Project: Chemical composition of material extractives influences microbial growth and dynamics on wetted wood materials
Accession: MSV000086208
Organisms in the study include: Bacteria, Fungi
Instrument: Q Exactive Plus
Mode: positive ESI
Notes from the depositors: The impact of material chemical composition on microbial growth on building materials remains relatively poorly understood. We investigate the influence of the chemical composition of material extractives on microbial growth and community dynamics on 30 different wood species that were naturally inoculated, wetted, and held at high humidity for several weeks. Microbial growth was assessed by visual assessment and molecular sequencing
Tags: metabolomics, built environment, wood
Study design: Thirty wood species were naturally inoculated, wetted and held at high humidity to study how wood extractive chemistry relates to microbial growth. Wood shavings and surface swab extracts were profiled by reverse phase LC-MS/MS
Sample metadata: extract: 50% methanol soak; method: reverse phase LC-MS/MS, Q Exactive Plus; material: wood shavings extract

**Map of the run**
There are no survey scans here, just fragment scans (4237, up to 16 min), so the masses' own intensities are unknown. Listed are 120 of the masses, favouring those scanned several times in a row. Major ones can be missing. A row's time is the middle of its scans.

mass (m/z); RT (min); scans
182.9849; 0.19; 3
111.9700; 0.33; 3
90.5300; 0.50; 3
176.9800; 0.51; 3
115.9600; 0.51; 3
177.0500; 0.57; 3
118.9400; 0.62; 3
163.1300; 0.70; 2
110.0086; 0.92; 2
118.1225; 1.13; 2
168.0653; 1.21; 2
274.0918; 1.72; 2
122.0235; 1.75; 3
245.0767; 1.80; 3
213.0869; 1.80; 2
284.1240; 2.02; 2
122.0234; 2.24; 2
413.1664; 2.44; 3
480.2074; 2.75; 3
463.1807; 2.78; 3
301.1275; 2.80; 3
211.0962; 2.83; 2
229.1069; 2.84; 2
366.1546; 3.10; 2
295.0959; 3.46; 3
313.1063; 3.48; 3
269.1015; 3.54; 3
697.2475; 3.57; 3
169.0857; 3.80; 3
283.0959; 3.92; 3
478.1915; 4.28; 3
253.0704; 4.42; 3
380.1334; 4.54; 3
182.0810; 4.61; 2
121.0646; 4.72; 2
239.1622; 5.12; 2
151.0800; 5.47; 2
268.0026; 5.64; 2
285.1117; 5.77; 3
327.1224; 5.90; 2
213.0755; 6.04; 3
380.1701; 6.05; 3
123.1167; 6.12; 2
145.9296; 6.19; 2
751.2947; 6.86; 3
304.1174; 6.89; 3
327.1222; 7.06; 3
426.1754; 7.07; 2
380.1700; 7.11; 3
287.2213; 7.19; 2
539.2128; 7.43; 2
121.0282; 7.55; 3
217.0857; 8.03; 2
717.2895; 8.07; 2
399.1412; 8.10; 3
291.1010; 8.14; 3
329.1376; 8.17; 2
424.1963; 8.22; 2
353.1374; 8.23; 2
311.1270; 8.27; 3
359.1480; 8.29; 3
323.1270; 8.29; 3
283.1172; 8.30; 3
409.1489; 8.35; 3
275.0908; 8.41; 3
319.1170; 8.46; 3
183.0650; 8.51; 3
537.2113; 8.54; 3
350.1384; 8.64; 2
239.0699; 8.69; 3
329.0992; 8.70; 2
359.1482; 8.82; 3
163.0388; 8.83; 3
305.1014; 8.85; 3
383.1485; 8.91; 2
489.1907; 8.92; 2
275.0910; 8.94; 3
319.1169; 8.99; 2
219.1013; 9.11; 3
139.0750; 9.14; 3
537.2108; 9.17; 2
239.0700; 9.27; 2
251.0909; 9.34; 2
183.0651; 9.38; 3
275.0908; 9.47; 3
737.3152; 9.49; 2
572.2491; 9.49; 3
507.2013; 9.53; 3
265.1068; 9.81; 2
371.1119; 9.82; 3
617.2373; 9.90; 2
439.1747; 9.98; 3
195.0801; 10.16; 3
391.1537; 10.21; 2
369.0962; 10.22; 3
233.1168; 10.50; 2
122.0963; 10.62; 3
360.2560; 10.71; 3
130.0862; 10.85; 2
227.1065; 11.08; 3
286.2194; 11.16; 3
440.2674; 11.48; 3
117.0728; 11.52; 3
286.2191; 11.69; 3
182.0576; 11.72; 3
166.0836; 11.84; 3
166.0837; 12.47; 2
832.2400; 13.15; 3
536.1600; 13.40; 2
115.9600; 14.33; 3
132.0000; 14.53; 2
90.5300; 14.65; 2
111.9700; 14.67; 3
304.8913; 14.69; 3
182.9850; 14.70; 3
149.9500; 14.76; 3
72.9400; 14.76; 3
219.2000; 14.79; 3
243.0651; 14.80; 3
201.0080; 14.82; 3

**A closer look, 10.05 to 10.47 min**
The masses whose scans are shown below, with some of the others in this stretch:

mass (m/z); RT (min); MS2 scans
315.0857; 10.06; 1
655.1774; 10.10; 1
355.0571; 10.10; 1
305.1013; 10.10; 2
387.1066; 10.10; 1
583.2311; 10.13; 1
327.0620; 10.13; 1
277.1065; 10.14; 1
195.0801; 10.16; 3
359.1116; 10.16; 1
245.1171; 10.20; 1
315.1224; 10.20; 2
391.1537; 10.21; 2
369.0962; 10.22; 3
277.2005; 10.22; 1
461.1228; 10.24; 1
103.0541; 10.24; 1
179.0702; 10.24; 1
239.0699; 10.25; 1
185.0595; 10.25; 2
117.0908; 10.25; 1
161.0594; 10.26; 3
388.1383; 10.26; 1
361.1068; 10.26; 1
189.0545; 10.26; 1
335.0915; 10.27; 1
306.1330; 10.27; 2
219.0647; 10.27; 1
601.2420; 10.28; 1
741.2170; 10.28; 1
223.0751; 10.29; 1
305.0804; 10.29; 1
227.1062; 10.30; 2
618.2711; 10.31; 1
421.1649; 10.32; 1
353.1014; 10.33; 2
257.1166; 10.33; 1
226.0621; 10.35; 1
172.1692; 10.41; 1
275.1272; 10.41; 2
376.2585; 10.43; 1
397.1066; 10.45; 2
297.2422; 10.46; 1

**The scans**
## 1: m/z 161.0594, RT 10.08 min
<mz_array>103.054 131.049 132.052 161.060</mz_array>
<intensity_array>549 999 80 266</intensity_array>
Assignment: The ion is C10H9O2+.
Annotated peaks:
161.060 = precursor
131.049 = C9H7O+ (CH2O lost)
103.054 = C8H7+ (C2H2O2 lost)

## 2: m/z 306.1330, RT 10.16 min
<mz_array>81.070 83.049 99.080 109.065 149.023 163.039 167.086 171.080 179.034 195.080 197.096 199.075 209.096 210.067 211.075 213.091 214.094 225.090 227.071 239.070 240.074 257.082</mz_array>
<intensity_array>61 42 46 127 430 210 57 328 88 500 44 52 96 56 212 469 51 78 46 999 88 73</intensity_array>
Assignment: Ion C16H20NO5+, likely [M+NH4]+ of C16H16O5; structure open.
Annotated peaks:
257.082 = C15H13O4+
239.070 = C15H11O3+
227.071 = C14H11O3+
225.090 = C15H13O2+
213.091 = C14H13O2+ (C2H7NO3 lost)
211.075 = C14H11O2+
209.096 = C15H13O+
199.075 = C13H11O2+
197.096 = C14H13O+
195.080 = C14H11O+
179.034 = C9H7O4+
171.080 = C12H11O+
167.086 = C13H11+
163.039 = C9H7O3+
149.023 = C8H5O3+
109.065 = C7H9O+
99.080 = C6H11O+
83.049 = C5H7O+
81.070 = C6H9+

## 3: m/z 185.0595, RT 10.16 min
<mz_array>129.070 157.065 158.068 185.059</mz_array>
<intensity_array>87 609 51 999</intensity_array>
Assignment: Ion C12H9O2+, likely [M+H]+ of C12H8O2; structure open.
Annotated peaks:
185.059 = precursor
157.065 = C11H9O+ (CO lost)
129.070 = C10H9+ (C2O2 lost)

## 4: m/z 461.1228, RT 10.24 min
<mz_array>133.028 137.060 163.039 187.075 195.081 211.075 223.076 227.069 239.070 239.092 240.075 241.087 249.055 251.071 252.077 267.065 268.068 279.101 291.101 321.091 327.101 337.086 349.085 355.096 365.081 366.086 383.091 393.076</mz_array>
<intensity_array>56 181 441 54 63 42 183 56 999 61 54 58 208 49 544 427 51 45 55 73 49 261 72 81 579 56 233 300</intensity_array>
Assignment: Best ion formula, uncertain: C26H21O8+.
Annotated peaks:
393.076 = C25H13O5+
383.091 = C24H15O5+ (C2H6O3 lost)
365.081 = C24H13O4+
355.096 = C23H15O4+
349.085 = C24H13O3+
337.086 = C23H13O3+
327.101 = C22H15O3+
321.091 = C23H13O2+
291.101 = C19H15O3+
279.101 = C18H15O3+
267.065 = C16H11O4+
251.071 = C16H11O3+
249.055 = C16H9O3+
241.087 = C15H13O3+
239.070 = C15H11O3+
227.069 = C14H11O3+
223.076 = C15H11O2+
211.075 = C14H11O2+
195.081 = C14H11O+
187.075 = C12H11O2+
163.039 = C9H7O3+
137.060 = C8H9O2+
133.028 = C8H5O2+

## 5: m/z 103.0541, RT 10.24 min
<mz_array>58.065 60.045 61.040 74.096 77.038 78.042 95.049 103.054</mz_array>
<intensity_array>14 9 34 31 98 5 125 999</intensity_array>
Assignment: The ion is C8H7+. This ion alone may not settle the call.

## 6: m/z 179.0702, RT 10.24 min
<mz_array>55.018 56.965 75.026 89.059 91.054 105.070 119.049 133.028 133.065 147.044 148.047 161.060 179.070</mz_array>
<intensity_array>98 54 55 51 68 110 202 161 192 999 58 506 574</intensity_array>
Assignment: Neutral formula C10H10O3 ([M+H]+); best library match Coniferyl aldehyde, SMILES COc1cc(C=CC=O)ccc1O. Class: Benzenoids / Phenols.
Annotated peaks:
179.070 = precursor
161.060 = C10H9O2+ (H2O lost)
147.044 = C9H7O2+ coumaroyl acylium
133.065 = C9H9O+ (CH2O2 lost)
119.049 = C8H7O+ (C2H4O2 lost)
105.070 = C8H9+ (C2H2O3 lost)
91.054 = C7H7+ benzyl/tropylium
55.018 = C3H3O+

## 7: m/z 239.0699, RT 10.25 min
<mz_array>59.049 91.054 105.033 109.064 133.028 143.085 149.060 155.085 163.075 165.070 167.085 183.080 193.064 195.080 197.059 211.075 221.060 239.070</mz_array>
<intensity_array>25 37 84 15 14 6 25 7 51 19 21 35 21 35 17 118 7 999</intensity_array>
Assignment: The ion is C15H11O3+.
Annotated peaks:
239.070 = precursor
221.060 = C15H9O2+ (H2O lost)
211.075 = C14H11O2+ (CO lost)
197.059 = C13H9O2+ (C2H2O lost)
195.080 = C14H11O+ (CO2 lost)
193.064 = C14H9O+ (CH2O2 lost)
183.080 = C13H11O+ (C2O2 lost)
167.085 = C13H11+ (C2O3 lost)
165.070 = C13H9+ (C2H2O3 lost)
155.085 = C12H11+ (C3O3 lost)
133.028 = C8H5O2+
105.033 = C7H5O+
91.054 = C7H7+

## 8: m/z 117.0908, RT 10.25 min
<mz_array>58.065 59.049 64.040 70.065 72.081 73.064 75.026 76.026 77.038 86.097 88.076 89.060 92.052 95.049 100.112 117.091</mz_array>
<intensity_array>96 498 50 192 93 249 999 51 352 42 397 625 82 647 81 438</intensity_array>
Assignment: Mass differences fit C2H4 to 89.060. Small ions: 89.060 C4H9O2+, 88.076 C4H10NO+, 72.081 C4H10N+, 70.065 C4H8N+, 59.049 C3H7O+, 58.065 C3H8N+. Commonly read as 89.060 (polyethylene glycol unit), 70.065 (proline immonium), though other structures fit.

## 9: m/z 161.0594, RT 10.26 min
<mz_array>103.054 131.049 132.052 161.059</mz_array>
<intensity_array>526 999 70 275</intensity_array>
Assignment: The ion is C10H9O2+.
Annotated peaks:
161.059 = precursor
131.049 = C9H7O+ (CH2O lost)
103.054 = C8H7+ (C2H2O2 lost)

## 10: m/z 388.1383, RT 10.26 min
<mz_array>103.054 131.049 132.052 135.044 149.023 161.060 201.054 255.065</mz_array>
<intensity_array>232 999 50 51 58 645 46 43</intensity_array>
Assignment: Best ion formula, uncertain: C20H22NO7+.
Annotated peaks:
255.065 = C15H11O4+
201.054 = C12H9O3+
161.060 = C10H9O2+
149.023 = C8H5O3+
135.044 = C8H7O2+
131.049 = C9H7O+
103.054 = C8H7+

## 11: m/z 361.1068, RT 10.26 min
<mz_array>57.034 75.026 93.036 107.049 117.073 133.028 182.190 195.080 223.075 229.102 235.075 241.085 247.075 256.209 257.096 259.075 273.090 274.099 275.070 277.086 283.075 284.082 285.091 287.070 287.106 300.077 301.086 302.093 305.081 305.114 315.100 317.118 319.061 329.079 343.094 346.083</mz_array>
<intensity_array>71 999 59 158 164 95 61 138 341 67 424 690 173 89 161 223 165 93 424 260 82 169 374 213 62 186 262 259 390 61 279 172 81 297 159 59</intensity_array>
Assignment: Ion C22H17O5+, likely [M+H]+ of C22H16O5; structure open.
Chance of each structure for C22H16O5 [M+H]+:
3-O-methylwailupemycin G, COc1cc(-c2c(-c3ccccc3)cc(O)c3c(O)cccc23)oc(=O)c1, p=0.19
3',6'-dimethoxyspiro[2-benzofuran-3,9'-xanthene]-1-one, COc1ccc2c(c1)Oc1cc(OC)ccc1C21OC(=O)c2ccccc21, p=0.10
Cc1c(O)ccc2c1Oc1c(ccc(O)c1C)C21OC(=O)c2ccccc21, p=0.07
CC1C=CC2=C(C=C1)C1(OC2=O)c2ccc(O)cc2Oc2cc(O)ccc21, p=0.07
COc1ccc2c(c1)Oc1c(ccc(O)c1C)C21OC(=O)c2ccccc21, p=0.04
something else, p=0.53
Annotated peaks:
343.094 = C22H15O4+ (H2O lost)
329.079 = C21H13O4+ (CH4O lost)
319.061 = C19H11O5+ (C3H6 lost)
317.118 = C21H17O3+ (CO2 lost)
315.100 = C21H15O3+ (CH2O2 lost)
305.081 = C19H13O4+ (C3H4O lost)
301.086 = C20H13O3+ (C2H4O2 lost)
287.106 = C20H15O2+ (C2H2O3 lost)
287.070 = C19H11O3+ (C3H6O2 lost)
285.091 = C20H13O2+ (C2H4O3 lost)
283.075 = C20H11O2+ (C2H6O3 lost)
277.086 = C18H13O3+ (C4H4O2 lost)
275.070 = C18H11O3+ (C4H6O2 lost)
273.090 = C19H13O2+ (C3H4O3 lost)
259.075 = C18H11O2+
257.096 = C19H13O+
247.075 = C17H11O2+
241.085 = C15H13O3+
235.075 = C16H11O2+
229.102 = C18H13+
223.075 = C15H11O2+
195.080 = C14H11O+
133.028 = C8H5O2+
107.049 = C7H7O+
57.034 = C3H5O+

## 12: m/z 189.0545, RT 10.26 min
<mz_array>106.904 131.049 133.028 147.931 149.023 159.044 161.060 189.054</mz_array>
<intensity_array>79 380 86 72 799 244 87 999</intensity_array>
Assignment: The ion is C11H9O3+.
Annotated peaks:
189.054 = precursor
161.060 = C10H9O2+ (CO lost)
159.044 = C10H7O2+ (CH2O lost)
149.023 = C8H5O3+ (C3H4 lost)
133.028 = C8H5O2+ (C3H4O lost)
131.049 = C9H7O+ (C2H2O2 lost)

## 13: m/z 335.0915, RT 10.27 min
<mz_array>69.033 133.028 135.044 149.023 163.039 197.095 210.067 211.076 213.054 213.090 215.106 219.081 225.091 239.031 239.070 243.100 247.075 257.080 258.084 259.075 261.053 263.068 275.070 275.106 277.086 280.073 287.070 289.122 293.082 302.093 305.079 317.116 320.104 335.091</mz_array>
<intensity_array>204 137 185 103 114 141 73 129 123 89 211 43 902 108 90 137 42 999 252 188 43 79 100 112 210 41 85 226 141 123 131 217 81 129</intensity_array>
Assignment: Best ion formula, uncertain: C20H15O5+.

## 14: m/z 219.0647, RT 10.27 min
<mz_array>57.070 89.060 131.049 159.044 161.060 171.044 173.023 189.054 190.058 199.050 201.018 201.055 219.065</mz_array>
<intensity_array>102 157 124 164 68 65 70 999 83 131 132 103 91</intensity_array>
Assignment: Ion C12H11O4+, likely [M+H]+ of C12H10O4; structure open.
Chance of each structure for C12H10O4 [M+H]+:
2-(7-methoxy-2-oxochromen-8-yl)acetaldehyde, COc1ccc2ccc(=O)oc2c1CC=O, p=0.10
5-(methoxymethoxy)naphthalene-1,4-dione, COCOc1cccc2c1C(=O)C=CC2=O, p=0.07
2-(methoxymethoxy)naphthalene-1,4-dione, COCOC1=CC(=O)c2ccccc2C1=O, p=0.05
something else, p=0.78
Annotated peaks:
219.065 = precursor
201.055 = C12H9O3+ (H2O lost)
189.054 = C11H9O3+ (CH2O lost)
171.044 = C11H7O2+ (CH4O2 lost)
161.060 = C10H9O2+ (C2H2O2 lost)
159.044 = C10H7O2+ (C2H4O2 lost)
131.049 = C9H7O+ (C3H4O3 lost)

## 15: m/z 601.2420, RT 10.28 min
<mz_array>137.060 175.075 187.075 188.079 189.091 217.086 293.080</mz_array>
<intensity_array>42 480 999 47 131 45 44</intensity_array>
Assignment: Ranked ion formulas (unconfirmed): C23H41N2O16+ 0.11.

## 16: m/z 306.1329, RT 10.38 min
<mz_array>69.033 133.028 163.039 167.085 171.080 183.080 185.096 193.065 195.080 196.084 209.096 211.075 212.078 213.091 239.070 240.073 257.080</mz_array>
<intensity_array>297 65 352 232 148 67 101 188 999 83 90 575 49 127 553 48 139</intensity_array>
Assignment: Ion C16H20NO5+, likely [M+NH4]+ of C16H16O5; structure open.
Annotated peaks:
257.080 = C15H13O4+
239.070 = C15H11O3+
213.091 = C14H13O2+ (C2H7NO3 lost)
211.075 = C14H11O2+
209.096 = C15H13O+
195.080 = C14H11O+
193.065 = C14H9O+
185.096 = C13H13O+
183.080 = C13H11O+
171.080 = C12H11O+
167.085 = C13H11+
163.039 = C9H7O3+
133.028 = C8H5O2+
69.033 = C4H5O+

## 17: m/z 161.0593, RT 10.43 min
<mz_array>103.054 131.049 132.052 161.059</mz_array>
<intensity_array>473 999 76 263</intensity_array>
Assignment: The ion is C10H9O2+.
Annotated peaks:
161.059 = precursor
131.049 = C9H7O+ (CH2O lost)
103.054 = C8H7+ (C2H2O2 lost)

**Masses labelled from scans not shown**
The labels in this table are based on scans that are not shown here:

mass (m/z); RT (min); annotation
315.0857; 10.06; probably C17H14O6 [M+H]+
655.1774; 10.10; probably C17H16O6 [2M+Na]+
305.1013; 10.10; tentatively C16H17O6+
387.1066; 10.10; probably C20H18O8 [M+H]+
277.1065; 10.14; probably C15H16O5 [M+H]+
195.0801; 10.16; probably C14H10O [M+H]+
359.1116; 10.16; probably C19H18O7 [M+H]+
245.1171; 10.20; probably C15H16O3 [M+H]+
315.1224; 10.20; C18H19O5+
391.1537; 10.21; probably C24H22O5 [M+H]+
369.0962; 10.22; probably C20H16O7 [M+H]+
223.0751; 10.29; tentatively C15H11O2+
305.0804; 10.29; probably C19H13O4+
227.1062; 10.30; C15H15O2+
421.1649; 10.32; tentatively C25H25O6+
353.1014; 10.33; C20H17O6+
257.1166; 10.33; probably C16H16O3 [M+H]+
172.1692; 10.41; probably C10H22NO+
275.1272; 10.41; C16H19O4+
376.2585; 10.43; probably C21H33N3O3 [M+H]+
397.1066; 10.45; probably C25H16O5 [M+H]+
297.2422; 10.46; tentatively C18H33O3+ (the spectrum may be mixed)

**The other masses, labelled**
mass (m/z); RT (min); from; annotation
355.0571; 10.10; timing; probably [M+K]+ of the molecule that gives 655.1774 (C17H16O6)
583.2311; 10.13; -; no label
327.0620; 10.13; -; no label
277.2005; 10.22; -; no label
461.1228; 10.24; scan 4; tentatively C26H21O8+
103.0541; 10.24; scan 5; probably C8H7+
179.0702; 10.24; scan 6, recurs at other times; putatively Coniferyl aldehyde, C10H10O3 [M+H]+ (perhaps background, or a peak's tail)
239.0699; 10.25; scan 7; C15H11O3+
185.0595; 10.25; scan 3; probably C12H8O2 [M+H]+
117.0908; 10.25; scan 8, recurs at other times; no label (perhaps background, or a peak's tail)
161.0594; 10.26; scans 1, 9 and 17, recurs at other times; C10H9O2+ (perhaps background, or a peak's tail)
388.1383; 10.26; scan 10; tentatively C20H22NO7+
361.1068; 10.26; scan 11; probably C22H16O5 [M+H]+
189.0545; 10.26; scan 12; C11H9O3+
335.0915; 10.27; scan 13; tentatively C20H15O5+
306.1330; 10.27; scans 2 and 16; probably C16H16O5 [M+NH4]+
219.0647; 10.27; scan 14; probably C12H10O4 [M+H]+
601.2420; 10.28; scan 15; no label
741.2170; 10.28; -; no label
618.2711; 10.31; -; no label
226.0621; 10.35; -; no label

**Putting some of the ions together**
- At 10.10 min, 2 masses probably come from one molecule, C17H16O6: 655.1774 [2M+Na]+ and 355.0571 [M+K]+.